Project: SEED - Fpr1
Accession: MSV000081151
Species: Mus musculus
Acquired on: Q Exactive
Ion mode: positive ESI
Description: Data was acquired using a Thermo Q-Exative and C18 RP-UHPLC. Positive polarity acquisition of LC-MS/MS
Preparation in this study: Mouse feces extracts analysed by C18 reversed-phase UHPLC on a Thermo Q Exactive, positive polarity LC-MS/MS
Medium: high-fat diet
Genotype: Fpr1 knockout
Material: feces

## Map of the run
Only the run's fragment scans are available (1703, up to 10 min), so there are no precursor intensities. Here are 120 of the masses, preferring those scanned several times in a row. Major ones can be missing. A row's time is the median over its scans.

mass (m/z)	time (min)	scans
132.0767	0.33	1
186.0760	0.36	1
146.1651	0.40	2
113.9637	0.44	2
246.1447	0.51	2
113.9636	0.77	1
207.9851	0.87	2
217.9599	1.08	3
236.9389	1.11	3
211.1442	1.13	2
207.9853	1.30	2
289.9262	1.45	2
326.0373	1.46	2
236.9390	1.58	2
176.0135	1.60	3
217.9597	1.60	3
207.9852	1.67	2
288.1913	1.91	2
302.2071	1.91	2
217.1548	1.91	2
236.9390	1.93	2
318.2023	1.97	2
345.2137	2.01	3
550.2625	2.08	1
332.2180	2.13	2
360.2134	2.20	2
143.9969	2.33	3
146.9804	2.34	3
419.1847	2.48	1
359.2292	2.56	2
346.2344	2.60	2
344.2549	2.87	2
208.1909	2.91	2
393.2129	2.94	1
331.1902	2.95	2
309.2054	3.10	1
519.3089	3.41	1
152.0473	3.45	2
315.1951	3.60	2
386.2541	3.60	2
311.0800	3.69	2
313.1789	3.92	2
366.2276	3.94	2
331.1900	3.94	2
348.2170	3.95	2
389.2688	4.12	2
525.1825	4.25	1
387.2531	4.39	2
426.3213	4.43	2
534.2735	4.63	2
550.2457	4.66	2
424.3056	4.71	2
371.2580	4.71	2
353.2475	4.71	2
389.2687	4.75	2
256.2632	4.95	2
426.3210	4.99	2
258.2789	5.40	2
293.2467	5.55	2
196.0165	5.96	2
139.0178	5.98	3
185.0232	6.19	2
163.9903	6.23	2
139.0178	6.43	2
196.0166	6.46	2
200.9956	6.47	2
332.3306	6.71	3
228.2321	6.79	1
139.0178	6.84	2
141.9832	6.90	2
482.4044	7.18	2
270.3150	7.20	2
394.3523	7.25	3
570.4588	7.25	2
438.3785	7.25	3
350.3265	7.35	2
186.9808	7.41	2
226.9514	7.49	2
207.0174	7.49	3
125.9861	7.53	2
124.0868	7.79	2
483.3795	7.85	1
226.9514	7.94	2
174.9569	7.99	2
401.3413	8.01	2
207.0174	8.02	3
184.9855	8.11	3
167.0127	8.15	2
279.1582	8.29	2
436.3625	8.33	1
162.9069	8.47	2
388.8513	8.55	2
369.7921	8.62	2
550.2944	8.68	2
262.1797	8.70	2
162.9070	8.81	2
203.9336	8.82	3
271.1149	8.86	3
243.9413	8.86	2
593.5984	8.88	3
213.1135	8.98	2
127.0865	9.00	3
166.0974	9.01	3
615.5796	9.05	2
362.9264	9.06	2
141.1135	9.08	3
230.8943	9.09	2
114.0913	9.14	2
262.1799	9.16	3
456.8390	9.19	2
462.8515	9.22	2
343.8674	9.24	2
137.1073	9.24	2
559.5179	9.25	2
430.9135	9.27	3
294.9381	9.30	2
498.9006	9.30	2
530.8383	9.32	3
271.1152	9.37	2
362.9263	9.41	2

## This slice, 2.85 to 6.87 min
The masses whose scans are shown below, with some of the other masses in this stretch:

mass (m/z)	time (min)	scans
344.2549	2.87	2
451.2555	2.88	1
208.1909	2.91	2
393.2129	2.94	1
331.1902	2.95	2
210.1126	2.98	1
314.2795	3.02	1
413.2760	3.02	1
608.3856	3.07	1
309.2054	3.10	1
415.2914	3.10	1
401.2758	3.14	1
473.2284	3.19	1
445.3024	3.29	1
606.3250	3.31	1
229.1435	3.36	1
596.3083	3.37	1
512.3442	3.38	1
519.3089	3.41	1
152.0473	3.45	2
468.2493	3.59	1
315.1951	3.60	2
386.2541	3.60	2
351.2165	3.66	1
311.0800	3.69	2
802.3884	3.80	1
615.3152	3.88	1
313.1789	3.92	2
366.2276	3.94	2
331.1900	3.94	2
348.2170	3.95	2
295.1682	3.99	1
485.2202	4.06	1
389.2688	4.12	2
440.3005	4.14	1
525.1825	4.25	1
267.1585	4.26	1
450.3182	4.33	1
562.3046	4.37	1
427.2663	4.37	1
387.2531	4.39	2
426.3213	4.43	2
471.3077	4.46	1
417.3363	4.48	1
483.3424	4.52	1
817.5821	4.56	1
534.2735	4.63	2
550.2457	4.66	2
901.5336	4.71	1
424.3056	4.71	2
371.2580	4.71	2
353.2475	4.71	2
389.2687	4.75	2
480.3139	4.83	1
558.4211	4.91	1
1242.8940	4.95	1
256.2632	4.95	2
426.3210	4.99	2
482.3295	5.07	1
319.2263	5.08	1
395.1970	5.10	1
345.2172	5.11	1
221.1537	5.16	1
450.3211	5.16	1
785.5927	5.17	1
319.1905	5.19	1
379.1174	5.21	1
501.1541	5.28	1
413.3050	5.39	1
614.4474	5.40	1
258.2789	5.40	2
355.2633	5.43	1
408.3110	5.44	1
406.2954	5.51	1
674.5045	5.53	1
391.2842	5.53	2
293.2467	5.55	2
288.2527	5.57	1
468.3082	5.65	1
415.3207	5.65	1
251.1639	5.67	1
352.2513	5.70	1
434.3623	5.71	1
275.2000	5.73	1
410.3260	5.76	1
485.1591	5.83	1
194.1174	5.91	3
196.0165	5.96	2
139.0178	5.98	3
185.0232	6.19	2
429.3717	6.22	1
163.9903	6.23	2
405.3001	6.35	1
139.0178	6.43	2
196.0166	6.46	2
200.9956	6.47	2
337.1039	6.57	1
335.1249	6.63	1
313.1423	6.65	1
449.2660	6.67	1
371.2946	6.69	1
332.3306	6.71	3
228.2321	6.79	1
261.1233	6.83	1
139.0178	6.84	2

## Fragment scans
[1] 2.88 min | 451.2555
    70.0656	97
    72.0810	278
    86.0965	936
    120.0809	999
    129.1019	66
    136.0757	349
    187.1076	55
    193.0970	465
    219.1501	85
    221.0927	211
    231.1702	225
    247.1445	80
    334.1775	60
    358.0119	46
C22H35N4O6+; most likely C22H34N4O6 as [M+H]+. No structure assigned. Confidence 0.95. Likely class: Polypeptides.
Peaks: 70.0656 = C4H8N+; 72.0810 = C4H10N+; 86.0965 = C5H12N+; 120.0809 = C8H10N+; 129.1019 = C6H13N2O+; 136.0757 = C8H10NO+; 187.1076 = C8H15N2O3+; 193.0970 = C10H13N2O2+; 219.1501 = C13H19N2O+; 221.0927 = C11H13N2O3+; 231.1702 = C11H23N2O3+; 247.1445 = C14H19N2O2+

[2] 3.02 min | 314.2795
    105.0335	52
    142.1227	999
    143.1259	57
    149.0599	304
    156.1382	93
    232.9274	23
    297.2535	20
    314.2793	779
Level 4: C17H35N3O2 | [M+H]+.
Peaks: 105.0335 = C7H5O+; 142.1227 = C8H16NO+; 149.0599 = C9H9O2+; 156.1382 = C9H18NO+; 314.2793 = precursor

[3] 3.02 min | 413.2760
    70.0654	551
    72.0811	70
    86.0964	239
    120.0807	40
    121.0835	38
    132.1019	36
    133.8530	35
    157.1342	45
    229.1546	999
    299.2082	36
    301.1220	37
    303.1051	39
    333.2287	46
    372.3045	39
C20H37N4O5+; most likely C20H36N4O5 as [M+H]+. No structure assigned. Confidence 0.96. Likely class: Polypeptides.
Peaks: 70.0654 = C4H8N+; 72.0811 = C4H10N+; 86.0964 = C5H12N+; 120.0807 = C8H10N+; 157.1342 = C8H17N2O+; 229.1546 = C11H21N2O3+; 333.2287 = C18H29N4O2+

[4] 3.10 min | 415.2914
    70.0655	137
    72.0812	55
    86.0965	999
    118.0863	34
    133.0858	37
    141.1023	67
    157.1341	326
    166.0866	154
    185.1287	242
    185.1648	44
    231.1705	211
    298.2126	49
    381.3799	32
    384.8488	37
C20H39N4O5+; most likely C20H38N4O5 as [M+H]+. No structure assigned. Confidence 0.97.
Peaks: 70.0655 = C4H8N+; 72.0812 = C4H10N+; 86.0965 = C5H12N+; 141.1023 = C7H13N2O+; 157.1341 = C8H17N2O+; 166.0866 = C9H12NO2+; 185.1287 = C9H17N2O2+; 185.1648 = C10H21N2O+; 231.1705 = C11H23N2O3+; 298.2126 = C15H28N3O3+

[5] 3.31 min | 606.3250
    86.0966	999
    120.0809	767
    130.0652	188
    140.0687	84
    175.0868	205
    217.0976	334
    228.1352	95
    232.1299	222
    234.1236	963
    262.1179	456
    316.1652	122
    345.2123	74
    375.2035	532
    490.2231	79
Ion formula probably C28H44N7O8+. Confidence 0.76.
Peaks: 86.0966 = C5H12N+; 120.0809 = C8H10N+; 130.0652 = C9H8N+; 175.0868 = C10H11N2O+; 217.0976 = C12H13N2O2+; 228.1352 = C10H18N3O3+; 234.1236 = C12H16N3O2+; 262.1179 = C13H16N3O3+; 316.1652 = C17H22N3O3+; 345.2123 = C15H29N4O5+; 375.2035 = C19H27N4O4+

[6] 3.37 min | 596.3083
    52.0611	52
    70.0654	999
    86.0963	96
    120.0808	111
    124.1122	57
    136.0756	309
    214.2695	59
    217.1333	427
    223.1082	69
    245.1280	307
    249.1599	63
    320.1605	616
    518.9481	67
C31H42N5O7+; most likely C31H41N5O7 as [M+H]+. No structure assigned. Confidence 0.92. Likely class: Polypeptides.
Ranked candidates for C31H41N5O7 [M+H]+: CCC(C)C(NC(=O)C(N)Cc1ccc(O)cc1)C(=O)N1CCCC1C(=O)NC(Cc1ccccc1)C(=O)NCC(=O)O (in silico), p=0.16; CC(C)CC(NC(=O)C(N)Cc1ccc(O)cc1)C(=O)N1CCCC1C(=O)NC(Cc1ccccc1)C(=O)NCC(=O)O (in silico), p=0.03; other, p=0.81
Peaks: 70.0654 = C4H8N+; 86.0963 = C5H12N+; 120.0808 = C8H10N+; 124.1122 = C8H14N+; 136.0756 = C8H10NO+; 217.1333 = C13H17N2O+; 223.1082 = C11H15N2O3+; 245.1280 = C14H17N2O2+; 249.1599 = C14H21N2O2+; 320.1605 = C16H22N3O4+

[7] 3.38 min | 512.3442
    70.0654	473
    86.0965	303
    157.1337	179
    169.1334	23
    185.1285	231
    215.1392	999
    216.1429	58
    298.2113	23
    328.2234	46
C25H46N5O6+; most likely C25H45N5O6 as [M+H]+. No structure assigned. Confidence 0.99. Likely class: Polypeptides.
Peaks: 70.0654 = C4H8N+; 86.0965 = C5H12N+; 157.1337 = C8H17N2O+; 185.1285 = C9H17N2O2+; 215.1392 = C10H19N2O3+; 328.2234 = C16H30N3O4+

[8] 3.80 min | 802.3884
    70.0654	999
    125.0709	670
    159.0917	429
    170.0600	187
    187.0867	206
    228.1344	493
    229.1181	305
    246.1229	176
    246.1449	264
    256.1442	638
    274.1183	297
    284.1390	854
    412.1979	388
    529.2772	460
C40H52N9O9+; most likely C40H51N9O9 as [M+H]+. No structure assigned. Confidence 0.95.
Peaks: 70.0654 = C4H8N+; 125.0709 = C6H9N2O+; 159.0917 = C10H11N2+; 170.0600 = C11H8NO+; 187.0867 = C11H11N2O+; 228.1344 = C10H18N3O3+; 229.1181 = C10H17N2O4+; 246.1229 = C13H16N3O2+; 246.1449 = C10H20N3O4+; 256.1442 = C15H18N3O+; 274.1183 = C14H16N3O3+; 284.1390 = C16H18N3O2+; 529.2772 = C26H37N6O6+

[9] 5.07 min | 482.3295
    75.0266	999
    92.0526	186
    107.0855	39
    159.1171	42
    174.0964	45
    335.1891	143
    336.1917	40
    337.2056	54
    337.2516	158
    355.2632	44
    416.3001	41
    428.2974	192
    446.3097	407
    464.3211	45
C27H48NO4S+; most likely C27H47NO4S as [M+H]+. No structure assigned. Confidence 0.91. Likely class: Steroids and steroid derivatives.
Ranked candidates for C27H47NO4S [M+H]+: CSCCNC(=O)CCC(C)C1CCC2C3C(O)C(O)C4CC(O)CCC4(C)C3CCC12C, p=0.45; CSCCNC(=O)CCC(C)C1CCC2C3C(O)CC4CC(O)CCC4(C)C3CC(O)C12C, p=0.21; other, p=0.34
Peaks: 75.0266 = C3H7S+; 92.0526 = C3H10NS+; 159.1171 = C12H15+; 337.2516 = C24H33O+; 355.2632 = C24H35O2+; 428.2974 = C27H42NOS+ (loss of 3 H2O); 446.3097 = C27H44NO2S+ (loss of 2 H2O); 464.3211 = C27H46NO3S+ (loss of H2O)

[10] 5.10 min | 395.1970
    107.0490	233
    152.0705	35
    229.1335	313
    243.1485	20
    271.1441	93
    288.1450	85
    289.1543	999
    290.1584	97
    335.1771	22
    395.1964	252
C23H27N2O4+; most likely C23H26N2O4 as [M+H]+. No structure assigned. Confidence 0.98.
Peaks: 107.0490 = C7H7O+; 229.1335 = C14H17N2O+; 271.1441 = C16H19N2O2+; 289.1543 = C16H21N2O3+; 395.1964 = precursor

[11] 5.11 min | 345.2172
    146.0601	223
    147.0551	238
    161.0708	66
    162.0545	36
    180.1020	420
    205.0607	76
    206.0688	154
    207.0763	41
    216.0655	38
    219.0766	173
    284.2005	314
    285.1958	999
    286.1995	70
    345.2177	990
C20H29N2O3+; most likely C20H28N2O3 as [M+H]+. No structure assigned. Confidence 0.84.
Peaks: 146.0601 = C9H8NO+; 147.0551 = C8H7N2O+; 161.0708 = C9H9N2O+; 180.1020 = C10H14NO2+; 205.0607 = C10H9N2O3+; 206.0688 = C10H10N2O3+•; 207.0763 = C10H11N2O3+; 219.0766 = C11H11N2O3+; 284.2005 = C19H26NO+ (loss of CH3NO2); 285.1958 = C18H25N2O+ (loss of C2H4O2); 345.2177 = precursor

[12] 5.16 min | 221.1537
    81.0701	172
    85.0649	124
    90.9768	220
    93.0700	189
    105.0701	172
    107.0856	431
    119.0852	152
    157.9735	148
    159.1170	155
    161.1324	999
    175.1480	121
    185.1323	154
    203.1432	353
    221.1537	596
C14H21O2+; most likely C14H20O2 as [M+H]+. No structure assigned. Confidence 0.85.
Peaks: 81.0701 = C6H9+; 85.0649 = C5H9O+; 93.0700 = C7H9+; 105.0701 = C8H9+; 107.0856 = C8H11+; 119.0852 = C9H11+; 159.1170 = C12H15+ (loss of C2H6O2); 161.1324 = C12H17+ (loss of C2H4O2); 175.1480 = C13H19+ (loss of CH2O2); 185.1323 = C14H17+ (loss of 2 H2O); 203.1432 = C14H19O+ (loss of H2O); 221.1537 = precursor

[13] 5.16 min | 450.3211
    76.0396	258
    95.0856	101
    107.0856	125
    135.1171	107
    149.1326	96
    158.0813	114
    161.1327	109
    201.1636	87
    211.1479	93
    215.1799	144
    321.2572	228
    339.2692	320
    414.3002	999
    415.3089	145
C26H43NO5, [M+H]+: Glycoursodeoxycholic acid or an isomer (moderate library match). CC(CCC(=O)NCC(=O)O)C1CCC2C3C(O)CC4CC(O)CCC4(C)C3CCC12C Could also be glycodeoxycholic acid (CC(CCC(=O)NCC(=O)O)C1CCC2C3CCC4CC(O)CCC4(C)C3CC(O)C12C). Belongs to Lipids and lipid-like molecules / Steroids and steroid derivatives.
Peaks: 76.0396 = C2H6NO2+; 95.0856 = C7H11+; 107.0856 = C8H11+; 135.1171 = C10H15+; 149.1326 = C11H17+; 158.0813 = C7H12NO3+; 161.1327 = C12H17+; 201.1636 = C15H21+; 211.1479 = C16H19+; 215.1799 = C16H23+; 321.2572 = C24H33+; 339.2692 = C24H35O+; 414.3002 = C26H40NO3+ (loss of 2 H2O)

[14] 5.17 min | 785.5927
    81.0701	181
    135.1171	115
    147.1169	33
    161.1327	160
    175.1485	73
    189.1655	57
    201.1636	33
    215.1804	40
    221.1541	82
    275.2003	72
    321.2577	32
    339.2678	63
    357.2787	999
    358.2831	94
Composition C48H81O8+; not identified further. Confidence 1.00. Likely class: Steroids and steroid derivatives.
Peaks: 81.0701 = C6H9+; 135.1171 = C10H15+; 161.1327 = C12H17+; 175.1485 = C13H19+; 215.1804 = C16H23+; 221.1541 = C14H21O2+; 275.2003 = C18H27O2+; 339.2678 = C24H35O+; 357.2787 = C24H37O2+

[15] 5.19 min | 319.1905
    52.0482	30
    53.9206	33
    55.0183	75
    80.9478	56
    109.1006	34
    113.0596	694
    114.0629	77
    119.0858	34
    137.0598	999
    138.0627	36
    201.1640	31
C19H27O4+; most likely C19H26O4 as [M+H]+. No structure assigned. Confidence 0.74.
Peaks: 55.0183 = C3H3O+; 113.0596 = C6H9O2+; 137.0598 = C8H9O2+

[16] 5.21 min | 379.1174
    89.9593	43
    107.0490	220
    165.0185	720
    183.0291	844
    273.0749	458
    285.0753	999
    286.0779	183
Composition C22H19O6+; not identified further. Confidence 1.00. Likely class: Diarylheptanoids.
Peaks: 107.0490 = C7H7O+; 165.0185 = C8H5O4+; 183.0291 = C8H7O5+; 273.0749 = C15H13O5+; 285.0753 = C16H13O5+ (loss of C6H6O)

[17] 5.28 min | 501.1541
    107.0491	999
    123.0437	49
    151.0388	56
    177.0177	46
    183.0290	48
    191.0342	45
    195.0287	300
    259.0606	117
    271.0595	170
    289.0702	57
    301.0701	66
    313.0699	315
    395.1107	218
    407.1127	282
C29H25O8+; most likely C29H24O8 as [M+H]+. No structure assigned. Confidence 0.96. Likely class: Diarylheptanoids.
Ranked candidates for C29H24O8 [M+H]+: gericudranin D, O=C1c2c(O)c(Cc3ccc(O)cc3)c(O)c(Cc3ccc(O)cc3)c2OC(c2ccc(O)cc2)C1O, p=0.13; other, p=0.87
Peaks: 107.0491 = C7H7O+; 123.0437 = C7H7O2+; 151.0388 = C8H7O3+; 177.0177 = C9H5O4+; 183.0290 = C8H7O5+; 191.0342 = C10H7O4+; 195.0287 = C9H7O5+; 259.0606 = C14H11O5+; 271.0595 = C15H11O5+; 289.0702 = C15H13O6+; 301.0701 = C16H13O6+; 313.0699 = C17H13O6+; 407.1127 = C23H19O7+ (loss of C6H6O)

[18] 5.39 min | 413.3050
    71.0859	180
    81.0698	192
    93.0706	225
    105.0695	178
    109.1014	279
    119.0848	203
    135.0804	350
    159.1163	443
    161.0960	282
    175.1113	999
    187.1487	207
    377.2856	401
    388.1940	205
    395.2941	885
Composition C27H41O3+; not identified further. Confidence 1.00. Likely class: Steroids and steroid derivatives.
Ranked candidates for C27H40O3 [M+H]+: Calcipotriol, C=C1C(=CC=C2CCCC3(C)C2CCC3C(C)C=CC(O)C2CC2)CC(O)CC1O, p=0.39; CC(CCC(=O)C(C)(C)O)C1CCC2C3C(=O)C=C4C=CCCC4(C)C3CCC12C, p=0.13; CC(CCCC(C)(C)O)C1CCC2C3C=CC4=CC(=O)C5OC5C4(C)C3CCC12C, p=0.07; CC(CO)CC1=C2CC3C4CC=C5CC(O)CCC5(C)C4CCC3(C)C2C(C)C1=O, p=0.06; other, p=0.35
Peaks: 71.0859 = C5H11+; 81.0698 = C6H9+; 93.0706 = C7H9+; 105.0695 = C8H9+; 109.1014 = C8H13+; 119.0848 = C9H11+; 135.0804 = C9H11O+; 159.1163 = C12H15+; 161.0960 = C11H13O+; 175.1113 = C12H15O+; 187.1487 = C14H19+; 395.2941 = C27H39O2+ (loss of H2O)

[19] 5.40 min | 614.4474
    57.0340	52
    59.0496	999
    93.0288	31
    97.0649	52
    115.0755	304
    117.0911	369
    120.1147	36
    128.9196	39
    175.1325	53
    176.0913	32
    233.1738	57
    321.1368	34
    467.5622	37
C30H64NO11+; most likely C30H60O11 as [M+NH4]+. No structure assigned. Confidence 0.95. Likely class: Organooxygen compounds.
Ranked candidates for C30H60O11 [M+NH4]+: CC(O)COC(C)COC(C)COC(C)COC(C)COC(C)COC(C)COC(C)COC(C)COCC1CO1 (in silico), p=0.16; CC(CO)OCC(C)OCC(C)OCC(C)OCC(C)OCC(C)OCC(C)OCC(C)OCC(C)OCC1CO1 (in silico), p=0.06; other, p=0.78
Peaks: 57.0340 = C3H5O+; 59.0496 = C3H7O+; 97.0649 = C6H9O+; 115.0755 = C6H11O2+; 117.0911 = C6H13O2+; 175.1325 = C9H19O3+; 233.1738 = C12H25O4+

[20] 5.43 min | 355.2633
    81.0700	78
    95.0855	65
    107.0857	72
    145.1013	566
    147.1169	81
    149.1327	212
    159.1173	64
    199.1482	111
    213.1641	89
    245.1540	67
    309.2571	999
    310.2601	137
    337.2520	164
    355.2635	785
Composition C24H35O2+; not identified further. Confidence 1.00. Likely class: Steroids and steroid derivatives. Possibly formed in the source.
Peaks: 81.0700 = C6H9+; 95.0855 = C7H11+; 107.0857 = C8H11+; 145.1013 = C11H13+; 147.1169 = C11H15+; 149.1327 = C11H17+; 159.1173 = C12H15+; 199.1482 = C15H19+; 213.1641 = C16H21+; 245.1540 = C16H21O2+; 309.2571 = C23H33+ (loss of CH2O2); 337.2520 = C24H33O+ (loss of H2O); 355.2635 = precursor

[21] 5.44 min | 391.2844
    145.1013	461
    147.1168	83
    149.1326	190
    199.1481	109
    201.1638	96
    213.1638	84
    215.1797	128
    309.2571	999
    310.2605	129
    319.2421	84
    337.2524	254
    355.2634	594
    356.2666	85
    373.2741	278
Neutral formula C24H38O4 ([M+H]+); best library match 12-Ketolithocholic acid, SMILES CC(CCC(=O)O)C1CCC2C3CCC4CC(O)CCC4(C)C3CC(=O)C12C. Compound class: Lipids and lipid-like molecules / Steroids and steroid derivatives.
Peaks: 145.1013 = C11H13+; 147.1168 = C11H15+; 149.1326 = C11H17+; 199.1481 = C15H19+; 201.1638 = C15H21+; 213.1638 = C16H21+; 215.1797 = C16H23+; 309.2571 = C23H33+; 319.2421 = C24H31+; 337.2524 = C24H33O+ (loss of 3 H2O); 355.2634 = C24H35O2+ (loss of 2 H2O); 373.2741 = C24H37O3+ (loss of H2O)

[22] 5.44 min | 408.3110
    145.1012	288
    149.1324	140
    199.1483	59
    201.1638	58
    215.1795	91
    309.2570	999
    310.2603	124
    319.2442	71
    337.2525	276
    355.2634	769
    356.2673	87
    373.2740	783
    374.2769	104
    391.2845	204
C24H38O4, [M+NH4]+: 12-Ketolithocholic acid or an isomer (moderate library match). C1C(O)CCC2(C)C1CCC1C2CC(=O)C2(C)C(C(C)CCC(=O)O)CCC12. Class: Lipids and lipid-like molecules / Steroids and steroid derivatives.
Peaks: 309.2570 = C23H33+; 337.2525 = C24H33O+; 355.2634 = C24H35O2+ (loss of 2 H2O + NH3); 373.2740 = C24H37O3+ (loss of H2O + NH3); 391.2845 = C24H39O4+ (loss of NH3)

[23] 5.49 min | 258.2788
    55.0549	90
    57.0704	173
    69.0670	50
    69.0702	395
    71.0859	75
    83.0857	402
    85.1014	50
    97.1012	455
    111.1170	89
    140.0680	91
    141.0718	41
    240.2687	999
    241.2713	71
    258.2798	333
C16H36NO+; most likely C16H35NO as [M+H]+. No structure assigned. Confidence 0.95.
Ranked candidates for C16H35NO [M+H]+: 1-aminohexadecan-2-ol, CCCCCCCCCCCCCCC(O)CN, p=0.22; CCCCCCCCCCCCC(O)CCCN (in silico), p=0.03; other, p=0.75
Peaks: 55.0549 = C4H7+; 57.0704 = C4H9+; 69.0702 = C5H9+; 71.0859 = C5H11+; 83.0857 = C6H11+; 85.1014 = C6H13+; 97.1012 = C7H13+; 111.1170 = C8H15+; 240.2687 = C16H34N+ (loss of H2O); 258.2798 = precursor

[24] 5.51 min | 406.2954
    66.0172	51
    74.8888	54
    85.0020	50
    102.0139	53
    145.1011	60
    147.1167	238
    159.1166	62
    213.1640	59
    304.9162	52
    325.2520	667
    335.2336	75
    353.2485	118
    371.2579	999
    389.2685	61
Composition C24H40NO4+; not identified further. Confidence 1.00. Likely class: Steroids and steroid derivatives.
Peaks: 145.1011 = C11H13+; 147.1167 = C11H15+; 159.1166 = C12H15+; 213.1640 = C16H21+; 325.2520 = C23H33O+; 353.2485 = C24H33O2+ (loss of 2 H2O + NH3); 371.2579 = C24H35O3+ (loss of H2O + NH3); 389.2685 = C24H37O4+ (loss of NH3)

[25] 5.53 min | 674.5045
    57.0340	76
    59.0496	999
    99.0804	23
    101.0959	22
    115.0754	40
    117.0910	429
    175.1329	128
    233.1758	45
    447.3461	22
[M+NH4]+ of C33H68O12: PPG (11), CC(O)COC(C)COC(C)COC(C)COC(C)COC(C)COC(C)COC(C)COC(C)COC(C)COC(C)CO. Confidence 0.94. Likely class: Organooxygen compounds.
Ranked candidates for C33H68O12 [M+NH4]+: PPG (11), CC(O)COC(C)COC(C)COC(C)COC(C)COC(C)COC(C)COC(C)COC(C)COC(C)COC(C)CO, p=0.94; other, p=0.06
Peaks: 57.0340 = C3H5O+; 59.0496 = C3H7O+; 117.0910 = C6H13O2+; 175.1329 = C9H19O3+

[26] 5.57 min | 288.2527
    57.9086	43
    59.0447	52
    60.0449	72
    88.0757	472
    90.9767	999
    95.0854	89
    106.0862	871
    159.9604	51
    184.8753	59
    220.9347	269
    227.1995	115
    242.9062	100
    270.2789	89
[M+H]+ of C16H33NO3: Lauryl diethanolamide, CCCCCCCCCCCC(=O)N(CCO)CCO, or an isomer much like it.

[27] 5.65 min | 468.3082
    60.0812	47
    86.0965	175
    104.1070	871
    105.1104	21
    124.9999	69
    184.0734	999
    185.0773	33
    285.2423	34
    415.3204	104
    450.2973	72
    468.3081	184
Fragments are those of a lysophosphatidylcholine. Mass fits LPC 14:0, C22H46NO7P, as [M+H]+.
Peaks: 60.0812 = C3H10N+; 86.0965 = C5H12N+; 104.1070 = C5H14NO+; 124.9999 = C2H6O4P+; 184.0734 = C5H15NO4P+; 450.2973 = C22H45NO6P+ (loss of H2O); 468.3081 = precursor

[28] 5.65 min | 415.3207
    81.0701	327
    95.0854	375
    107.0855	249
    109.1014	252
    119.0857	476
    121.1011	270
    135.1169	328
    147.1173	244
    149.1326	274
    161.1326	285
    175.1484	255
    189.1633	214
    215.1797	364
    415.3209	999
Composition C27H43O3+; not identified further. Confidence 1.00. Likely class: Steroids and steroid derivatives.
Peaks: 81.0701 = C6H9+; 95.0854 = C7H11+; 107.0855 = C8H11+; 109.1014 = C8H13+; 119.0857 = C9H11+; 121.1011 = C9H13+; 135.1169 = C10H15+; 147.1173 = C11H15+; 149.1326 = C11H17+; 161.1326 = C12H17+; 175.1484 = C13H19+; 189.1633 = C14H21+; 215.1797 = C16H23+; 415.3209 = precursor

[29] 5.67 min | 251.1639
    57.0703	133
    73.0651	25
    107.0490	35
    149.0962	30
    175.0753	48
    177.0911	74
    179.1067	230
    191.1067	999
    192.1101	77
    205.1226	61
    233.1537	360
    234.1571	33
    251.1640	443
C15H23O3+; most likely C15H22O3 as [M+H]+. No structure assigned. Confidence 0.96.
Peaks: 57.0703 = C4H9+; 177.0911 = C11H13O2+ (loss of C4H10O); 179.1067 = C11H15O2+ (loss of C4H8O); 191.1067 = C12H15O2+ (loss of C3H8O); 205.1226 = C13H17O2+ (loss of C2H6O); 233.1537 = C15H21O2+ (loss of H2O); 251.1640 = precursor

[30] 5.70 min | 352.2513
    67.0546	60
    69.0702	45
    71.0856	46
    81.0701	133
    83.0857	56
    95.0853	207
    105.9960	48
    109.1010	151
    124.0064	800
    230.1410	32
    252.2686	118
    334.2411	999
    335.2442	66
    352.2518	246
C17H38NO4S+; most likely C17H37NO4S as [M+H]+. No structure assigned. Confidence 0.98. Likely class: Organic sulfonic acids and derivatives.
Peaks: 67.0546 = C5H7+; 69.0702 = C5H9+; 71.0856 = C5H11+; 81.0701 = C6H9+; 83.0857 = C6H11+; 95.0853 = C7H11+; 105.9960 = C2H4NO2S+; 109.1010 = C8H13+; 124.0064 = C2H6NO3S+; 252.2686 = C17H34N+; 334.2411 = C17H36NO3S+ (loss of H2O); 352.2518 = precursor

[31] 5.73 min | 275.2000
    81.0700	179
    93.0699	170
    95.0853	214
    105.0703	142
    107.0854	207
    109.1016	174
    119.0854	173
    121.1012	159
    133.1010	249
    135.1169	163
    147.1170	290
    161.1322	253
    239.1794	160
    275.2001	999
Composition C18H27O2+; not identified further. Confidence 1.00. Likely class: Fatty Acyls.
Peaks: 81.0700 = C6H9+; 93.0699 = C7H9+; 95.0853 = C7H11+; 105.0703 = C8H9+; 107.0854 = C8H11+; 109.1016 = C8H13+; 119.0854 = C9H11+; 121.1012 = C9H13+; 133.1010 = C10H13+; 135.1169 = C10H15+; 147.1170 = C11H15+; 161.1322 = C12H17+; 239.1794 = C18H23+ (loss of 2 H2O); 275.2001 = precursor

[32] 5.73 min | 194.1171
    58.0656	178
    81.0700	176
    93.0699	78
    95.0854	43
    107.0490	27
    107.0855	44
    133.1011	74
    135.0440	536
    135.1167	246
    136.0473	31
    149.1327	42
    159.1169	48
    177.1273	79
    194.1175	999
Composition C11H16NO2+; not identified further. Confidence 1.00.
Peaks: 58.0656 = C3H8N+; 81.0700 = C6H9+; 93.0699 = C7H9+; 95.0854 = C7H11+ (loss of C4H5NO2); 107.0490 = C7H7O+ (loss of C4H9NO); 107.0855 = C8H11+ (loss of C3H5NO2); 133.1011 = C10H13+ (loss of CH3NO2); 135.0440 = C8H7O2+ (loss of C3H9N); 135.1167 = C10H15+ (loss of CHNO2); 194.1175 = precursor

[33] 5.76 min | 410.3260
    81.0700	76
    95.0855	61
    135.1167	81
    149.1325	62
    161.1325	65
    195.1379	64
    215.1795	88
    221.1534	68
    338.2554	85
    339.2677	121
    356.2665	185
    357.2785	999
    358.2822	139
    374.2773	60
Putatively Deoxycholic acid (C24H40O4, [M+NH4]+): OC(=O)CCC(C)C1CCC2C3CCC4CC(O)CCC4(C)C3CC(O)C12C The spectrum does not separate it from ChenoDeoxyCholic acid (CC(CCC(=O)O)C1CCC2C3C(O)CC4CC(O)CCC4(C)C3CCC12C).
Peaks: 81.0700 = C6H9+; 95.0855 = C7H11+; 135.1167 = C10H15+; 149.1325 = C11H17+; 161.1325 = C12H17+; 195.1379 = C12H19O2+; 215.1795 = C16H23+; 221.1534 = C14H21O2+; 339.2677 = C24H35O+; 357.2785 = C24H37O2+ (loss of 2 H2O + NH3)

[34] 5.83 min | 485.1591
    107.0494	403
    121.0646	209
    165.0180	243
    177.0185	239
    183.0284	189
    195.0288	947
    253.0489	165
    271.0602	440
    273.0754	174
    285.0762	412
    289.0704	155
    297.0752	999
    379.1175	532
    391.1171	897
C29H25O7+; most likely C29H24O7 as [M+H]+. No structure assigned. Confidence 1.00. Likely class: Diarylheptanoids.
Peaks: 107.0494 = C7H7O+; 121.0646 = C8H9O+; 165.0180 = C8H5O4+; 177.0185 = C9H5O4+; 183.0284 = C8H7O5+; 195.0288 = C9H7O5+; 253.0489 = C15H9O4+; 271.0602 = C15H11O5+; 273.0754 = C15H13O5+; 285.0762 = C16H13O5+; 289.0704 = C15H13O6+; 297.0752 = C17H13O5+; 379.1175 = C22H19O6+; 391.1171 = C23H19O6+ (loss of C6H6O)

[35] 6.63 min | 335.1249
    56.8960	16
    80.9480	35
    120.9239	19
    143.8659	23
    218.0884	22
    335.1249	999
Composition C19H20NaO4+; not identified further. Another ion of the same compound would help confirm this.

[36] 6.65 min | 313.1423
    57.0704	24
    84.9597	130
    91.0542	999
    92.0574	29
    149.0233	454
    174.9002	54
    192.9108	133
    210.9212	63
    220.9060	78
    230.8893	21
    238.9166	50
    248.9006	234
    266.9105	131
[M+H]+ of C19H20O4: Benzyl butyl phthalate, CCCCOC(=O)c1ccccc1C(=O)OCc1ccccc1, or an isomer much like it. Confidence 0.93. Likely class: Benzene and substituted derivatives.
Peaks: 91.0542 = C7H7+; 149.0233 = C8H5O3+

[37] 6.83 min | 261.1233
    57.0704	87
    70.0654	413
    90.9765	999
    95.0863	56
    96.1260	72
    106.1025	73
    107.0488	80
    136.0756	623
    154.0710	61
Small ions: 136.0756 C8H10NO+, 107.0488 C7H7O+, 70.0654 C4H8N+, 57.0704 C4H9+. Often a marker: 136.0756 (tyrosine immonium), 70.0654 (proline immonium); isomers are possible. No formula scored well. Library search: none.

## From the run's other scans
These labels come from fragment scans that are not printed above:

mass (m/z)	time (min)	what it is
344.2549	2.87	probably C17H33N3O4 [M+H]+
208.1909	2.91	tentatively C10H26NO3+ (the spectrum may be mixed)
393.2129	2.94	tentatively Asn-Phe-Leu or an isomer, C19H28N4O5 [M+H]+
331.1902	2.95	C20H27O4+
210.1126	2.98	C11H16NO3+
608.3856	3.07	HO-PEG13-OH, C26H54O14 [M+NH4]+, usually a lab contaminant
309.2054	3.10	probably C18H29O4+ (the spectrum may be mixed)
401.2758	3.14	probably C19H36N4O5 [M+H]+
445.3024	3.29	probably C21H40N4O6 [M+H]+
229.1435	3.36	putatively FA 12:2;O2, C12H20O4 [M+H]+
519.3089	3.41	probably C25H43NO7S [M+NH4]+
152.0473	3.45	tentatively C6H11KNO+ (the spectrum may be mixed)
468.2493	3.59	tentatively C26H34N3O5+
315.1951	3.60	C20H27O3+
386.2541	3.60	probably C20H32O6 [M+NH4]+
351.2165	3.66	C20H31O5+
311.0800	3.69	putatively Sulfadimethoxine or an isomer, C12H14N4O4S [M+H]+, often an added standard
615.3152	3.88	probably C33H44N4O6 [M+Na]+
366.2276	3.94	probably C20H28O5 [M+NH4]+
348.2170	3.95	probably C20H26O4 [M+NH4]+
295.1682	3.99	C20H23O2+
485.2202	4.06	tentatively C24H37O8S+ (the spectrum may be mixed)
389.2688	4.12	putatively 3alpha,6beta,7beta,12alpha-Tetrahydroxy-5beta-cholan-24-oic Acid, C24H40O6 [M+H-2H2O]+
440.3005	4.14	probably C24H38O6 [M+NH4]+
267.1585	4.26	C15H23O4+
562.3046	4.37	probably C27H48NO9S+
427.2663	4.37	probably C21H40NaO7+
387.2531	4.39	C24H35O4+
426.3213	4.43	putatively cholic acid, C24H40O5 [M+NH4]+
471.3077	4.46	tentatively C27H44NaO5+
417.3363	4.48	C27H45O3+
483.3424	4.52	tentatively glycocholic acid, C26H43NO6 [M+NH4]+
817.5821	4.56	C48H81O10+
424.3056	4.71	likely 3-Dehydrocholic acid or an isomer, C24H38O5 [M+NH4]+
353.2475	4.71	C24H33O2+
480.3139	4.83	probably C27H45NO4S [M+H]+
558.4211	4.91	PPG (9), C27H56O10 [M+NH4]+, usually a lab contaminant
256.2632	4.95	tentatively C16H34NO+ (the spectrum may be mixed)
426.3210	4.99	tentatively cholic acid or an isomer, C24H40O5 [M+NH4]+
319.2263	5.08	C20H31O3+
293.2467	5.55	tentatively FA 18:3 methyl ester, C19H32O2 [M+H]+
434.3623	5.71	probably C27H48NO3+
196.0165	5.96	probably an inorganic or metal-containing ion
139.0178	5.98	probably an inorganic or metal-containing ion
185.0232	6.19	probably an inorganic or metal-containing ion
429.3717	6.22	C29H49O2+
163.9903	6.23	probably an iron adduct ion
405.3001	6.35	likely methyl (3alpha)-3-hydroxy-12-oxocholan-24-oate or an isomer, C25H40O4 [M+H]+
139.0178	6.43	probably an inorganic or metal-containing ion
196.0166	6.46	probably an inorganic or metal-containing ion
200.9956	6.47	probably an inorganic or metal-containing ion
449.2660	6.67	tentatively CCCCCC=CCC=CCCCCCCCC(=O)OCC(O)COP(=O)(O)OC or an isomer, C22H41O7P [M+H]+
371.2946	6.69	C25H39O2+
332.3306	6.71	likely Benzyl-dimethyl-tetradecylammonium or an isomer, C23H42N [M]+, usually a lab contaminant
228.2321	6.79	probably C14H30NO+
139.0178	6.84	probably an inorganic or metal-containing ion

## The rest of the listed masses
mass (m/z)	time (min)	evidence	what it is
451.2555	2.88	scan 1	probably C22H34N4O6 [M+H]+
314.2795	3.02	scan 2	probably C17H35N3O2 [M+H]+
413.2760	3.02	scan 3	probably C20H36N4O5 [M+H]+
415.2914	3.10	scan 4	probably C20H38N4O5 [M+H]+
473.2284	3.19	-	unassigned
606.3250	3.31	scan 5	tentatively C28H44N7O8+
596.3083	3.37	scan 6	probably C31H41N5O7 [M+H]+
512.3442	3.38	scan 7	probably C25H45N5O6 [M+H]+
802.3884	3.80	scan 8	probably C40H51N9O9 [M+H]+
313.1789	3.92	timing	probably [M+H-2H2O]+ of the molecule that gives 366.2276 (C20H28O5)
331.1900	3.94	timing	probably [M+H-H2O]+ of the molecule that gives 366.2276 (C20H28O5)
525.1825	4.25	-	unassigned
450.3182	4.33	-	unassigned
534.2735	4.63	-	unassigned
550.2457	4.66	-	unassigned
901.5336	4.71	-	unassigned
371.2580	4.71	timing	probably [M+H-2H2O]+ of the molecule that gives 424.3056 (likely 3-Dehydrocholic acid or an isomer)
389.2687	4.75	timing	probably [M+H-H2O]+ of the molecule that gives 424.3056 (likely 3-Dehydrocholic acid or an isomer)
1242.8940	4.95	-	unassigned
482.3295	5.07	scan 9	probably C27H47NO4S [M+H]+
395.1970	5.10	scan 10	probably C23H26N2O4 [M+H]+
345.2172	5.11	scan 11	probably C20H28N2O3 [M+H]+
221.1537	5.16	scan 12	probably C14H20O2 [M+H]+
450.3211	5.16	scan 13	tentatively Glycoursodeoxycholic acid or an isomer, C26H43NO5 [M+H]+
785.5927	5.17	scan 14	C48H81O8+
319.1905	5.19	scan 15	probably C19H26O4 [M+H]+
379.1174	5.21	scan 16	C22H19O6+
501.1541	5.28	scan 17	probably C29H24O8 [M+H]+
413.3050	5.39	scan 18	C27H41O3+
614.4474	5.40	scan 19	probably C30H60O11 [M+NH4]+
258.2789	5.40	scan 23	probably C16H35NO [M+H]+
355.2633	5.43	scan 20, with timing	probably [M+H-2H2O]+ of the molecule that gives 408.3110 (tentatively 12-Ketolithocholic acid or an isomer)
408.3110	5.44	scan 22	tentatively 12-Ketolithocholic acid or an isomer, C24H38O4 [M+NH4]+
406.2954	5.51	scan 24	C24H40NO4+
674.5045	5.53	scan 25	PPG (11), C33H68O12 [M+NH4]+, usually a lab contaminant
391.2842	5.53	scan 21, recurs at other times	putatively 12-Ketolithocholic acid, C24H38O4 [M+H]+ (perhaps background, or a peak's tail)
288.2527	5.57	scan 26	likely Lauryl diethanolamide or an isomer, C16H33NO3 [M+H]+, usually a lab contaminant
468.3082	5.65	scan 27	LPC 14:0, C22H46NO7P [M+H]+
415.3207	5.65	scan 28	C27H43O3+
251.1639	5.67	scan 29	probably C15H22O3 [M+H]+
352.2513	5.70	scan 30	probably C17H37NO4S [M+H]+
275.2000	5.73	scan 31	C18H27O2+
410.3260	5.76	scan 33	putatively Deoxycholic acid or an isomer, C24H40O4 [M+NH4]+
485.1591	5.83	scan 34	probably C29H24O7 [M+H]+
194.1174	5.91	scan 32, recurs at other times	C11H16NO2+ (perhaps background, or a peak's tail)
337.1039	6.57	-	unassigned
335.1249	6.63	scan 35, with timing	probably [M+Na]+ of the molecule that gives 313.1423 (Benzyl butyl phthalate or an isomer), usually a lab contaminant
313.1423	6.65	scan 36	Benzyl butyl phthalate or an isomer, C19H20O4 [M+H]+, usually a lab contaminant
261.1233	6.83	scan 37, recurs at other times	unassigned (perhaps background, or a peak's tail)

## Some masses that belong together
- At 3.94 min, 3 masses probably come from one molecule, C20H28O5: 366.2276 [M+NH4]+, 331.1900 [M+H-H2O]+ and 313.1789 [M+H-2H2O]+.
- At 4.71 min, 3 masses probably come from one molecule, likely 3-Dehydrocholic acid or an isomer (C24H38O5): 424.3056 [M+NH4]+, 389.2687 [M+H-H2O]+ and 371.2580 [M+H-2H2O]+.
- At 5.44 min, 2 masses probably come from one molecule, tentatively 12-Ketolithocholic acid or an isomer (C24H38O4): 408.3110 [M+NH4]+ and 355.2633 [M+H-2H2O]+.
- At 6.65 min, 2 masses probably come from one molecule, Benzyl butyl phthalate or an isomer (C19H20O4), usually a lab contaminant: 313.1423 [M+H]+ and 335.1249 [M+Na]+.